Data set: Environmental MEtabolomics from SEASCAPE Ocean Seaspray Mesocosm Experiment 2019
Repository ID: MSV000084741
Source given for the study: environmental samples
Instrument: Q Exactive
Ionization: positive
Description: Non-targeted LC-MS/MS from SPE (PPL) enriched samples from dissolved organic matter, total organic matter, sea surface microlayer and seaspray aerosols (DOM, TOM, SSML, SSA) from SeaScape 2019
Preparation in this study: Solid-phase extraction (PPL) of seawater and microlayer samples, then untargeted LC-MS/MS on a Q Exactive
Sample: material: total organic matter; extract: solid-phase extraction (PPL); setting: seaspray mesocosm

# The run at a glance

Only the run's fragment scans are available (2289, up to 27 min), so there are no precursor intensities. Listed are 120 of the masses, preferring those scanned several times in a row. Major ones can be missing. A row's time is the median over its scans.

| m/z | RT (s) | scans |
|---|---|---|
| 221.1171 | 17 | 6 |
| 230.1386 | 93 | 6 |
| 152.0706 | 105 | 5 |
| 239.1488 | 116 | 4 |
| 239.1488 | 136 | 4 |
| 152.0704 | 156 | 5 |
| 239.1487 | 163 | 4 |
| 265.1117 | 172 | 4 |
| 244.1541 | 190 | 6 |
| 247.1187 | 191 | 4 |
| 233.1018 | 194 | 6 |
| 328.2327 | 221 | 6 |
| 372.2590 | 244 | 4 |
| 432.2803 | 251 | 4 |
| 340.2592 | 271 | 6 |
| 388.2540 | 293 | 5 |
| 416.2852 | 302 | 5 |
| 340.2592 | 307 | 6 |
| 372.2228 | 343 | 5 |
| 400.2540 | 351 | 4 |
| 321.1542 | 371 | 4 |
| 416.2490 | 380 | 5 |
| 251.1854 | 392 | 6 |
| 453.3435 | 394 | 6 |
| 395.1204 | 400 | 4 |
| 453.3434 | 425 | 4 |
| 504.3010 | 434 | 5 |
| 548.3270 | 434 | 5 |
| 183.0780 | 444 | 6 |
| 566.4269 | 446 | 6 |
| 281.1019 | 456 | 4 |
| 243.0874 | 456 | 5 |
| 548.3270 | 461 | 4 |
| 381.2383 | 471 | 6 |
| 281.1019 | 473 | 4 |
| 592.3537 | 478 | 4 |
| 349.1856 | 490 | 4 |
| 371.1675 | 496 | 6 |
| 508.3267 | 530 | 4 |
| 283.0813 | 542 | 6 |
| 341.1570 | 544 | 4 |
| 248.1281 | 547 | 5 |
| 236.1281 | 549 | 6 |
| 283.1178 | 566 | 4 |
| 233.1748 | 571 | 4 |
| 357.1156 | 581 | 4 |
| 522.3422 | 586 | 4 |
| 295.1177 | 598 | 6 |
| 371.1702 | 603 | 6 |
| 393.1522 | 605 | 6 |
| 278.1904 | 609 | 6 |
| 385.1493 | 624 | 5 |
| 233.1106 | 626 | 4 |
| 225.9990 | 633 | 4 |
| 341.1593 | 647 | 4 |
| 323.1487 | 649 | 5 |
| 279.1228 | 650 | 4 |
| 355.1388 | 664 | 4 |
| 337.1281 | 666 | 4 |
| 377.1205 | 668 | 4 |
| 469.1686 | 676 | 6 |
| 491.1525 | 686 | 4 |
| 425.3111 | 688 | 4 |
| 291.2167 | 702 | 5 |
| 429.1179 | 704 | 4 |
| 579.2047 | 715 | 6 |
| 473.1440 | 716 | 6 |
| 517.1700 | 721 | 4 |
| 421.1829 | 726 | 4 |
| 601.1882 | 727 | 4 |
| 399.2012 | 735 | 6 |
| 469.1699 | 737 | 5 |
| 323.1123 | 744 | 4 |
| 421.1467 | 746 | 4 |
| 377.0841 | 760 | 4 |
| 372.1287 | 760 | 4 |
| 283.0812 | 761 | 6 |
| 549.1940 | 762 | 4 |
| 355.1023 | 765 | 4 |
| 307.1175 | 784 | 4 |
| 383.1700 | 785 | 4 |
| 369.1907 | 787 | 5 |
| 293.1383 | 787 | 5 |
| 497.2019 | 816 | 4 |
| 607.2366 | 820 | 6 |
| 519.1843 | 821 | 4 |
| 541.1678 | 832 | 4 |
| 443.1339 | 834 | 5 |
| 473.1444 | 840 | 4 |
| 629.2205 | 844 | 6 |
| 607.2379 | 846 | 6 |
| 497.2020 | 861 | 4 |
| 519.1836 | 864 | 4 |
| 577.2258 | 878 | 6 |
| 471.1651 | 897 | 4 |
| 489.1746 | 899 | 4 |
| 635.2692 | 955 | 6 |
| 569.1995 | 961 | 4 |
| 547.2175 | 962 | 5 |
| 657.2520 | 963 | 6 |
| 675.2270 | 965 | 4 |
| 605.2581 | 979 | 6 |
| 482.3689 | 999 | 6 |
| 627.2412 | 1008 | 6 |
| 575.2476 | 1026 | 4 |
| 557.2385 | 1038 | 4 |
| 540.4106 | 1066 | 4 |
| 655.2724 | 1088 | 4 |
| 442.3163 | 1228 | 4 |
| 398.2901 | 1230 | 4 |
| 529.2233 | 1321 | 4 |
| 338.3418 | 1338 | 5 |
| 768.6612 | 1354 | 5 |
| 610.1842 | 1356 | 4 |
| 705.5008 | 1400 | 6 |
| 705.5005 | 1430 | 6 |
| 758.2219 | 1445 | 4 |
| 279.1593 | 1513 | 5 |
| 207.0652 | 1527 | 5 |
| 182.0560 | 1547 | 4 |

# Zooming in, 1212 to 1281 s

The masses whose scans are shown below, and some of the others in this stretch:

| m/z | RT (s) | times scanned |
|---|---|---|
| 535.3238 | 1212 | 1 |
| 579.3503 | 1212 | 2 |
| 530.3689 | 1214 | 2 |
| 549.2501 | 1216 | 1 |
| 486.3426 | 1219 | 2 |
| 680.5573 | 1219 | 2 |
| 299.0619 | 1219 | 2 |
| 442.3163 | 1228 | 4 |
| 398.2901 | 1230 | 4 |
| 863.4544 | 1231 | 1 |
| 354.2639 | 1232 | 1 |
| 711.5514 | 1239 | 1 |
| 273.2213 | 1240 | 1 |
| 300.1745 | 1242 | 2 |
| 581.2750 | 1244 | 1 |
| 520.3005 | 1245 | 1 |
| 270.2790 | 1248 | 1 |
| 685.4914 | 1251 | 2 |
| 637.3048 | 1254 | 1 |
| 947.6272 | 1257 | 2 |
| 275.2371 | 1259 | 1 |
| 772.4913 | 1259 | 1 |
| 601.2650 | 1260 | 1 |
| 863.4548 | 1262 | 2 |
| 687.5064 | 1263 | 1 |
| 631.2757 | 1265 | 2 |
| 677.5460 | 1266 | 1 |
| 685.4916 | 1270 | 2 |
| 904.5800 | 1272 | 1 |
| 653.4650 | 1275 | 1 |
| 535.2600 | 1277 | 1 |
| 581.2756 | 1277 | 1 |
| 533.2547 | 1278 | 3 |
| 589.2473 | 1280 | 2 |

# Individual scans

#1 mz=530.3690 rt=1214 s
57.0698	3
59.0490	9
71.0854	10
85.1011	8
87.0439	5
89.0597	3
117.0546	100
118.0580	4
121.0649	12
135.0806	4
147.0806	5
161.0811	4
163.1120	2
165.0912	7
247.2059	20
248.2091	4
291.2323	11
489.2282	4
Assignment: [M+NH4]+ of C28H48O8; a weak lead is CCCCCCCCCc1ccc(OCCOCCOCCOCCOCCOCC(=O)OC)cc1 or something close to it.
Annotated peaks: m/z 59.0490 C3H7O+; m/z 71.0854 C5H11+; m/z 85.1011 C6H13+; m/z 87.0439 C4H7O2+; m/z 117.0546 C5H9O3+; m/z 121.0649 C8H9O+; m/z 135.0806 C9H11O+; m/z 147.0806 C10H11O+; m/z 161.0811 C7H13O4+; m/z 165.0912 C10H13O2+; m/z 247.2059 C17H27O+; m/z 291.2323 C19H31O2+
Structure candidates for C28H48O8 [M+NH4]+, most likely first: 27% CCCCCCCCCc1ccc(OCCOCCOCCOCCOCCOCC(=O)OC)cc1; 9% CCCCCCC(C)(C)c1ccc(OCCOCCOCCOCCOCCOCC(=O)OC)cc1 (in silico); 64% something else

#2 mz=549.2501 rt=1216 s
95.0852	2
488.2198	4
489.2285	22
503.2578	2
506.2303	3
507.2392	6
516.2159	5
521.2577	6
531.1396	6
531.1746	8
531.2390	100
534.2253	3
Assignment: C33H33N4O4+; most likely C33H32N4O4 as [M+H]+. No structure assigned.
Annotated peaks: m/z 489.2285 C31H29N4O2+ (C2H4O2 lost); m/z 507.2392 C31H31N4O3+ (C2H2O lost); m/z 531.2390 C33H31N4O3+ (H2O lost)
Structure candidates for C33H32N4O4 [M+H]+, most likely first: 18% C=Cc1c(C)c2cc3nc4c5c6[nH]c(cc7nc(cc1[nH]2)C(C)=C7CC)c(C)c6C(=O)OC5(O)C(=O)CCC4C3C; 82% something else

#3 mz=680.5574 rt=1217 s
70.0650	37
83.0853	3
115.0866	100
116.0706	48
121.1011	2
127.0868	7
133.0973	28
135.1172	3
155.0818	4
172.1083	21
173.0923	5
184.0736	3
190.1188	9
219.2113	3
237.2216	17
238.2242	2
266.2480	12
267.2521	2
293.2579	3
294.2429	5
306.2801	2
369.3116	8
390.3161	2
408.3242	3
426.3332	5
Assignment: Candidate ion formulas, none certain: C39H74N3O6+, score 0.21. Fragments with one fitting formula: 173.0923 C7H13N2O3+, 172.1083 C7H14N3O2+, 133.0973 C5H13N2O2+, 127.0868 C6H11N2O+, 116.0706 C5H10NO2+, 115.0866 C5H11N2O+, 70.0650 C4H8N+. Commonly read as 70.0650 (proline immonium), though other structures fit.

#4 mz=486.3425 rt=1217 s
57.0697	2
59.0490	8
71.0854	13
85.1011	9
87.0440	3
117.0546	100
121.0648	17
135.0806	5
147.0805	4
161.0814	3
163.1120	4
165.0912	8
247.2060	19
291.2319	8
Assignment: [M+NH4]+ of C26H44O7; a weak lead is CCCCCCCCCc1ccc(OCCOCCOCCOCCOCC(=O)OC)cc1 or something close to it.
Annotated peaks: m/z 59.0490 C3H7O+; m/z 71.0854 C5H11+; m/z 85.1011 C6H13+; m/z 117.0546 C5H9O3+; m/z 121.0648 C8H9O+; m/z 135.0806 C9H11O+; m/z 147.0805 C10H11O+; m/z 163.1120 C11H15O+; m/z 165.0912 C10H13O2+; m/z 247.2060 C17H27O+; m/z 291.2319 C19H31O2+ (C7H17NO5 lost)
Structure candidates for C26H44O7 [M+NH4]+, most likely first: 27% CCCCCCCCCc1ccc(OCCOCCOCCOCCOCC(=O)OC)cc1; 73% something else

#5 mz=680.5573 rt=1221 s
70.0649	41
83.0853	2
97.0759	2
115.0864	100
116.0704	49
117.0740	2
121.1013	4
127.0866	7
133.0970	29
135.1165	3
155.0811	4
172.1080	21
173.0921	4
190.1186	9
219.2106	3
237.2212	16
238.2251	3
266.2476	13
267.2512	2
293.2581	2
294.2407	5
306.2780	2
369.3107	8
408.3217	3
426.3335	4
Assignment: Candidate ion formulas, none certain: C39H74N3O6+, score 0.28. Fragments with one fitting formula: 172.1080 C7H14N3O2+, 133.0970 C5H13N2O2+, 127.0866 C6H11N2O+, 116.0704 C5H10NO2+, 115.0864 C5H11N2O+, 70.0649 C4H8N+. Commonly read as 70.0649 (proline immonium), though other structures fit.

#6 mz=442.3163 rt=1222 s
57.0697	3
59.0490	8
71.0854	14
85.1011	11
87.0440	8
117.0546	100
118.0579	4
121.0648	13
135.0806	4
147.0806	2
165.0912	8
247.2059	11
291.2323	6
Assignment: [M+NH4]+ of C24H40O6; a weak lead is CCCCCCCCCc1ccc(OCCOCCOCCOCC(=O)OC)cc1 or something close to it. Likely class: Phenol ethers.
Annotated peaks: m/z 59.0490 C3H7O+; m/z 71.0854 C5H11+; m/z 85.1011 C6H13+; m/z 87.0440 C4H7O2+; m/z 117.0546 C5H9O3+; m/z 121.0648 C8H9O+; m/z 135.0806 C9H11O+; m/z 165.0912 C10H13O2+; m/z 247.2059 C17H27O+ (C7H17NO5 lost); m/z 291.2323 C19H31O2+ (C5H13NO4 lost)
Structure candidates for C24H40O6 [M+NH4]+, most likely first: 43% CCCCCCCCCc1ccc(OCCOCCOCCOCC(=O)OC)cc1; 4% CCCCCCC(C)(C)c1ccc(OCCOCCOCCOCC(=O)OC)cc1 (in silico); 53% something else

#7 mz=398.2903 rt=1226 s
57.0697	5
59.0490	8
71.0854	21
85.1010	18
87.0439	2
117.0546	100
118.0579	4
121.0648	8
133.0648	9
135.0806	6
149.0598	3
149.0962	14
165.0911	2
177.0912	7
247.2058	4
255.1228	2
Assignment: [M+NH4]+ of C22H36O5; a weak lead is methyl 2-[2-[2-(4-nonylphenoxy)ethoxy]ethoxy]acetate, CCCCCCCCCc1ccc(OCCOCCOCC(=O)OC)cc1 or something close to it.
Annotated peaks: m/z 57.0697 C4H9+; m/z 59.0490 C3H7O+; m/z 71.0854 C5H11+; m/z 85.1010 C6H13+; m/z 117.0546 C5H9O3+; m/z 121.0648 C8H9O+; m/z 133.0648 C9H9O+; m/z 135.0806 C9H11O+; m/z 149.0962 C10H13O+; m/z 177.0912 C11H13O2+

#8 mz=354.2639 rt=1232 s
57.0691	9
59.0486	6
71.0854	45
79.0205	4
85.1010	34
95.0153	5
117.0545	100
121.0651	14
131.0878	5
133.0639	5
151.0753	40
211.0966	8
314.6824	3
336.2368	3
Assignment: Composition C20H36NO4+; not identified further.
Annotated peaks: m/z 57.0691 C4H9+; m/z 59.0486 C3H7O+; m/z 71.0854 C5H11+; m/z 85.1010 C6H13+; m/z 117.0545 C5H9O3+; m/z 121.0651 C8H9O+; m/z 133.0639 C9H9O+; m/z 151.0753 C9H11O2+; m/z 211.0966 C11H15O4+ (C9H21N lost)

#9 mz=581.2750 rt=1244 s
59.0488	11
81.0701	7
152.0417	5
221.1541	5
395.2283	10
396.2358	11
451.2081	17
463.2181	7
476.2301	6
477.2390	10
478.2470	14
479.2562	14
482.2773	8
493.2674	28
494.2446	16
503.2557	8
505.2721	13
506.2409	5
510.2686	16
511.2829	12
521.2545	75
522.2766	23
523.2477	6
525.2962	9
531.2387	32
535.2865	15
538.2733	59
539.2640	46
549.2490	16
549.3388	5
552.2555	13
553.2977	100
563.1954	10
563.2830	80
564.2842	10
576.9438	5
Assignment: Mass differences fit CH4O to 549.2490, C2H2O to 539.2640, C2H4O2 to 521.2545. Fragments with one fitting formula: 81.0701 C6H9+, 59.0488 C3H7O+.

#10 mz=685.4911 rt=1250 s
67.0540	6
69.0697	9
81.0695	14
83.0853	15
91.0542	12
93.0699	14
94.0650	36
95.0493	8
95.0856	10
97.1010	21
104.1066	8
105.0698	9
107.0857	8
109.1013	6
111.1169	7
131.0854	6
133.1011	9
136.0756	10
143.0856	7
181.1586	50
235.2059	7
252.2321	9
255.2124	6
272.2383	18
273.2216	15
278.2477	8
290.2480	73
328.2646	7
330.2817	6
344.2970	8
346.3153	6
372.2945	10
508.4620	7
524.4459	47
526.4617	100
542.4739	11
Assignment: Probably PE-Cer 35:4;O3, C37H69N2O7P, as [M+H]+.
Annotated peaks: m/z 67.0540 C5H7+; m/z 69.0697 C5H9+; m/z 81.0695 C6H9+; m/z 83.0853 C6H11+; m/z 91.0542 C7H7+; m/z 93.0699 C7H9+; m/z 94.0650 C6H8N+; m/z 95.0493 C6H7O+; m/z 95.0856 C7H11+; m/z 97.1010 C7H13+; m/z 104.1066 C5H14NO+; m/z 105.0698 C8H9+; m/z 107.0857 C8H11+; m/z 109.1013 C8H13+; m/z 111.1169 C8H15+; m/z 131.0854 C10H11+; m/z 133.1011 C10H13+; m/z 136.0756 C8H10NO+; m/z 143.0856 C11H11+; m/z 181.1586 C12H21O+; m/z 235.2059 C16H27O+; m/z 252.2321 C16H30NO+; m/z 273.2216 C19H29O+; m/z 278.2477 C18H32NO+; m/z 290.2480 C19H32NO+; m/z 524.4459 C35H58NO2+; m/z 526.4617 C35H60NO2+

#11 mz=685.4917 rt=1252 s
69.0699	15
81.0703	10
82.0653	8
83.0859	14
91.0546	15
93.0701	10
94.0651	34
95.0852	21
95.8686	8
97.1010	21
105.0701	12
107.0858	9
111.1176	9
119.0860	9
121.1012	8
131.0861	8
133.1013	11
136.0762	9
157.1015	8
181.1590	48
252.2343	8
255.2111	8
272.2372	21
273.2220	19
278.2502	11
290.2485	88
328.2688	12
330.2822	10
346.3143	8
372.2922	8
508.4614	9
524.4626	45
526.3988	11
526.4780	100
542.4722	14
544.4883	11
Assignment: Composition C37H70N2O7P+; not identified further. Likely class: Organic phosphoric acids and derivatives. This scan alone may not settle the call.
Annotated peaks: m/z 69.0699 C5H9+; m/z 81.0703 C6H9+; m/z 82.0653 C5H8N+; m/z 83.0859 C6H11+; m/z 91.0546 C7H7+; m/z 93.0701 C7H9+; m/z 94.0651 C6H8N+; m/z 95.0852 C7H11+; m/z 97.1010 C7H13+; m/z 105.0701 C8H9+; m/z 107.0858 C8H11+; m/z 111.1176 C8H15+; m/z 119.0860 C9H11+; m/z 121.1012 C9H13+; m/z 131.0861 C10H11+; m/z 133.1013 C10H13+; m/z 136.0762 C8H10NO+; m/z 157.1015 C12H13+; m/z 181.1590 C12H21O+; m/z 255.2111 C19H27+; m/z 272.2372 C19H30N+; m/z 273.2220 C19H29O+; m/z 290.2485 C19H32NO+

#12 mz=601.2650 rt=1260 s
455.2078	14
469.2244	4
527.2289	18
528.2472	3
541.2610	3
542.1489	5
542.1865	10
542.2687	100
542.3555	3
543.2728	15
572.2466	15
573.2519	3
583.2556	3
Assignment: Mass differences fit C6H10O4 to 455.2078.

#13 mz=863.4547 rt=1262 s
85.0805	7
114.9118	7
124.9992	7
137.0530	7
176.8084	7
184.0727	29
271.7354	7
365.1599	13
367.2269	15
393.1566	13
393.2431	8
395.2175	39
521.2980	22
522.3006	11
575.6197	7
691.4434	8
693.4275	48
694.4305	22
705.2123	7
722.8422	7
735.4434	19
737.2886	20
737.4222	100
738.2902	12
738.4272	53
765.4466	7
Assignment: C47H68NaO13+; most likely C47H68O13 as [M+Na]+. No structure assigned. This ion alone may not settle the call.
Annotated peaks: m/z 365.1599 C19H25O7+; m/z 367.2269 C24H31O3+; m/z 393.2431 C26H33O3+; m/z 691.4434 C39H63O10+ (C8H5NaO3 lost); m/z 735.4434 C42H64NaO9+ (C5H4O4 lost); m/z 737.4222 C41H62NaO10+ (C6H6O3 lost)

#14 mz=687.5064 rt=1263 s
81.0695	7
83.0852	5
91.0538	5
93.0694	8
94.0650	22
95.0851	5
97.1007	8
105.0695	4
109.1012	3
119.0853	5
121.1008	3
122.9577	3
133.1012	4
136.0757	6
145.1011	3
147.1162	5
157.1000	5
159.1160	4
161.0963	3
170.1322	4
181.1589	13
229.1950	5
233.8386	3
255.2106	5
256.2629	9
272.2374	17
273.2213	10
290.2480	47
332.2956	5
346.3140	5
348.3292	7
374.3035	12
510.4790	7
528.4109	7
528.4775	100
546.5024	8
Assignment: Probably PE-Cer 35:3;O3, C37H71N2O7P, as [M+H]+.
Annotated peaks: m/z 81.0695 C6H9+; m/z 83.0852 C6H11+; m/z 91.0538 C7H7+; m/z 93.0694 C7H9+; m/z 94.0650 C6H8N+; m/z 95.0851 C7H11+; m/z 97.1007 C7H13+; m/z 105.0695 C8H9+; m/z 119.0853 C9H11+; m/z 133.1012 C10H13+; m/z 136.0757 C8H10NO+; m/z 147.1162 C11H15+; m/z 159.1160 C12H15+; m/z 181.1589 C12H21O+; m/z 229.1950 C17H25+; m/z 255.2106 C19H27+; m/z 256.2629 C16H34NO+; m/z 272.2374 C19H30N+; m/z 273.2213 C19H29O+; m/z 290.2480 C19H32NO+; m/z 332.2956 C22H38NO+; m/z 528.4775 C35H62NO2+; m/z 546.5024 C32H69NO3P+ (C5H3NO4 lost)

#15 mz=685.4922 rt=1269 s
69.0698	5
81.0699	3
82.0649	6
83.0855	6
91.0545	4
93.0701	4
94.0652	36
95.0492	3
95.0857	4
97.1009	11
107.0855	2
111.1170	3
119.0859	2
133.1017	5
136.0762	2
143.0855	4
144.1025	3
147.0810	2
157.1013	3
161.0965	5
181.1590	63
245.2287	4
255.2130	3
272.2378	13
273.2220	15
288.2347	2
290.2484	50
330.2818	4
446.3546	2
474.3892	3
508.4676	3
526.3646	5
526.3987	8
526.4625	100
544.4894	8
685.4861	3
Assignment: Probably PE-Cer 35:4;O3, C37H69N2O7P, as [M+H]+.
Annotated peaks: m/z 69.0698 C5H9+; m/z 82.0649 C5H8N+; m/z 83.0855 C6H11+; m/z 91.0545 C7H7+; m/z 93.0701 C7H9+; m/z 94.0652 C6H8N+; m/z 95.0857 C7H11+; m/z 97.1009 C7H13+; m/z 133.1017 C10H13+; m/z 143.0855 C11H11+; m/z 161.0965 C11H13O+; m/z 181.1590 C12H21O+; m/z 272.2378 C19H30N+; m/z 273.2220 C19H29O+; m/z 290.2484 C19H32NO+; m/z 526.3646 C29H53NO5P+ (C8H17NO2 lost); m/z 526.4625 C35H60NO2+; m/z 685.4861 C37H70N2O7P+ (precursor)

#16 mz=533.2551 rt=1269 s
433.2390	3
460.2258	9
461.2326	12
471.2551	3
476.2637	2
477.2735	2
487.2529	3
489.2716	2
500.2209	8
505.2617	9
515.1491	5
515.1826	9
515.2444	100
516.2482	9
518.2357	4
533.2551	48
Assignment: C33H33N4O3+; most likely C33H32N4O3 as [M+H]+. No structure assigned. Likely class: Tetrapyrroles and derivatives.
Annotated peaks: m/z 461.2326 C30H29N4O+ (C3H4O2 lost); m/z 515.2444 C33H31N4O2+ (H2O lost); m/z 533.2551 C33H33N4O3+ (precursor)

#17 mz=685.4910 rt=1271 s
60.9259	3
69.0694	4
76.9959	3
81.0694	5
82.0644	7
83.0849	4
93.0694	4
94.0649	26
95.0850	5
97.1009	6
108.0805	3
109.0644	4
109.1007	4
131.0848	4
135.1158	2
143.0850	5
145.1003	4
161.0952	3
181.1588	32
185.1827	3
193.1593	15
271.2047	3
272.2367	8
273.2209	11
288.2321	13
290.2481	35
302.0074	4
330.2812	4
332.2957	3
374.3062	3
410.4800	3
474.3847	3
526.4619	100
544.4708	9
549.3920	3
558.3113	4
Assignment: Probably PE-Cer 35:4;O3, C37H69N2O7P, as [M+H]+.
Annotated peaks: m/z 69.0694 C5H9+; m/z 81.0694 C6H9+; m/z 82.0644 C5H8N+; m/z 83.0849 C6H11+; m/z 93.0694 C7H9+; m/z 94.0649 C6H8N+; m/z 95.0850 C7H11+; m/z 97.1009 C7H13+; m/z 143.0850 C11H11+; m/z 145.1003 C11H13+; m/z 181.1588 C12H21O+; m/z 193.1593 C13H21O+; m/z 272.2367 C19H30N+; m/z 273.2209 C19H29O+; m/z 288.2321 C19H30NO+; m/z 290.2481 C19H32NO+; m/z 526.4619 C35H60NO2+; m/z 544.4708 C35H62NO3+ (C2H8NO4P lost)

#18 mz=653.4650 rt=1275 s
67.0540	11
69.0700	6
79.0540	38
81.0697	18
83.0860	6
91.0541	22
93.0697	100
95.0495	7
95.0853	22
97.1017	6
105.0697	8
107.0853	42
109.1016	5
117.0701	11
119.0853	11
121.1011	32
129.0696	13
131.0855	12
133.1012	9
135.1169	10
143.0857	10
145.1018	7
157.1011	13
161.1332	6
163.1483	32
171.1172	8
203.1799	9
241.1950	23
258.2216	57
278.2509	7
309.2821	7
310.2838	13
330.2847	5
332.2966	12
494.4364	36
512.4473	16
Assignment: Probably PE-Cer 34:5;O2, C36H65N2O6P, as [M+H]+.
Annotated peaks: m/z 67.0540 C5H7+; m/z 69.0700 C5H9+; m/z 79.0540 C6H7+; m/z 81.0697 C6H9+; m/z 83.0860 C6H11+; m/z 91.0541 C7H7+; m/z 93.0697 C7H9+; m/z 95.0495 C6H7O+; m/z 95.0853 C7H11+; m/z 97.1017 C7H13+; m/z 105.0697 C8H9+; m/z 107.0853 C8H11+; m/z 109.1016 C8H13+; m/z 117.0701 C9H9+; m/z 119.0853 C9H11+; m/z 121.1011 C9H13+; m/z 129.0696 C10H9+; m/z 131.0855 C10H11+; m/z 133.1012 C10H13+; m/z 135.1169 C10H15+; m/z 143.0857 C11H11+; m/z 145.1018 C11H13+; m/z 157.1011 C12H13+; m/z 161.1332 C12H17+; m/z 163.1483 C12H19+; m/z 171.1172 C13H15+; m/z 203.1799 C15H23+; m/z 241.1950 C18H25+; m/z 258.2216 C18H28N+; m/z 494.4364 C34H56NO+; m/z 512.4473 C34H58NO2+ (C2H8NO4P lost)

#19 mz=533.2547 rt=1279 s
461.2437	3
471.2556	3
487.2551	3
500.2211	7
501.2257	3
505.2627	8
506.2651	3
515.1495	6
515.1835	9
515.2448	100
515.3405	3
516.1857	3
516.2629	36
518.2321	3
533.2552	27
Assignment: Best ion formula, uncertain: C33H33N4O3+.
Annotated peaks: m/z 515.2448 C33H31N4O2+ (H2O lost); m/z 533.2552 C33H33N4O3+ (precursor)
Structure candidates for C33H32N4O3 [M+H]+, most likely first: 12% C=CC1=C(C)C2=NC1=CC1=NC(=CC3=C(C)C4=C(O)C5(O)C(=O)CCC6C(=C5C4=N3)NC(=C2)C6C)C(CC)=C1C; 3% C=CC1=C(C)C2=NC1=CC1=NC(=CC3=NC4=C5C6=NC(=C2)C(C)C6CCCC5(O)OC(=O)C4=C3C)C(CC)=C1C (in silico); 85% something else

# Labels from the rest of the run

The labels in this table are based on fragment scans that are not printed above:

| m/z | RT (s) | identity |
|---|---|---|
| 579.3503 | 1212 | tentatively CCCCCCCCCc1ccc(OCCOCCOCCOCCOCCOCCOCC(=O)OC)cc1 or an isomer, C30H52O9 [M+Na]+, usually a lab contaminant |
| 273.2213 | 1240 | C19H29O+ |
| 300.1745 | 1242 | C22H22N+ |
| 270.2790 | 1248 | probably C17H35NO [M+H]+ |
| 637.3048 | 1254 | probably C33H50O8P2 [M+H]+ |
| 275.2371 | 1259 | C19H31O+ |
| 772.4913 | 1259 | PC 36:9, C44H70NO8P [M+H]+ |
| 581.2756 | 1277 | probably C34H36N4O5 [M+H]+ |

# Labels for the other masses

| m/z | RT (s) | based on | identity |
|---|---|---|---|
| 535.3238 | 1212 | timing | probably [M+Na]+ of the molecule that gives 530.3689 (tentatively CCCCCCCCCc1ccc(OCCOCCOCCOCCOCCOCC(=O)OC)cc1 or an isomer), usually a lab contaminant |
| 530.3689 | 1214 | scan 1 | tentatively CCCCCCCCCc1ccc(OCCOCCOCCOCCOCCOCC(=O)OC)cc1 or an isomer, C28H48O8 [M+NH4]+, usually a lab contaminant |
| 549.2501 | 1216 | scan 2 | probably C33H32N4O4 [M+H]+ |
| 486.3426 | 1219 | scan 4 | tentatively CCCCCCCCCc1ccc(OCCOCCOCCOCCOCC(=O)OC)cc1 or an isomer, C26H44O7 [M+NH4]+, usually a lab contaminant |
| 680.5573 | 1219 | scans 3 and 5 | unknown |
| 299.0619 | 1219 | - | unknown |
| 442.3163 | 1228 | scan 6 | tentatively CCCCCCCCCc1ccc(OCCOCCOCCOCC(=O)OC)cc1 or an isomer, C24H40O6 [M+NH4]+, usually a lab contaminant |
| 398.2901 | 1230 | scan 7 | tentatively methyl 2-[2-[2-(4-nonylphenoxy)ethoxy]ethoxy]acetate or an isomer, C22H36O5 [M+NH4]+, usually a lab contaminant |
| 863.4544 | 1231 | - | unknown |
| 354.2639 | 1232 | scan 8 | C20H36NO4+, in a PEG-type series, so probably a contaminant |
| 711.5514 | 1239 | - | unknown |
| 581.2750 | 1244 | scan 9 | unknown |
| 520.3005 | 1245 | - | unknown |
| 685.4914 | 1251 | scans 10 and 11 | likely PE-Cer 35:4;O3, C37H69N2O7P [M+H]+ |
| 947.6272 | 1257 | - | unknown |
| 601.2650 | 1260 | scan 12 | unknown |
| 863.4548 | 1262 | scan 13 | probably C47H68O13 [M+Na]+ |
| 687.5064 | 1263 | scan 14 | likely PE-Cer 35:3;O3, C37H71N2O7P [M+H]+ |
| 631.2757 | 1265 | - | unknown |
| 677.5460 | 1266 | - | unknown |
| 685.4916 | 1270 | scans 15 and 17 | likely PE-Cer 35:4;O3, C37H69N2O7P [M+H]+ |
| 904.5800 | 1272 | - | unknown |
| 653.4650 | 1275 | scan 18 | likely PE-Cer 34:5;O2, C36H65N2O6P [M+H]+ |
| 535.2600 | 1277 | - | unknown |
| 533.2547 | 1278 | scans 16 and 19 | probably C33H32N4O3 [M+H]+ |
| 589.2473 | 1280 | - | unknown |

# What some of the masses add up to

- At 1214 s, 2 masses probably come from one molecule, tentatively CCCCCCCCCc1ccc(OCCOCCOCCOCCOCCOCC(=O)OC)cc1 or an isomer (C28H48O8), usually a lab contaminant: 530.3689 [M+NH4]+ and 535.3238 [M+Na]+.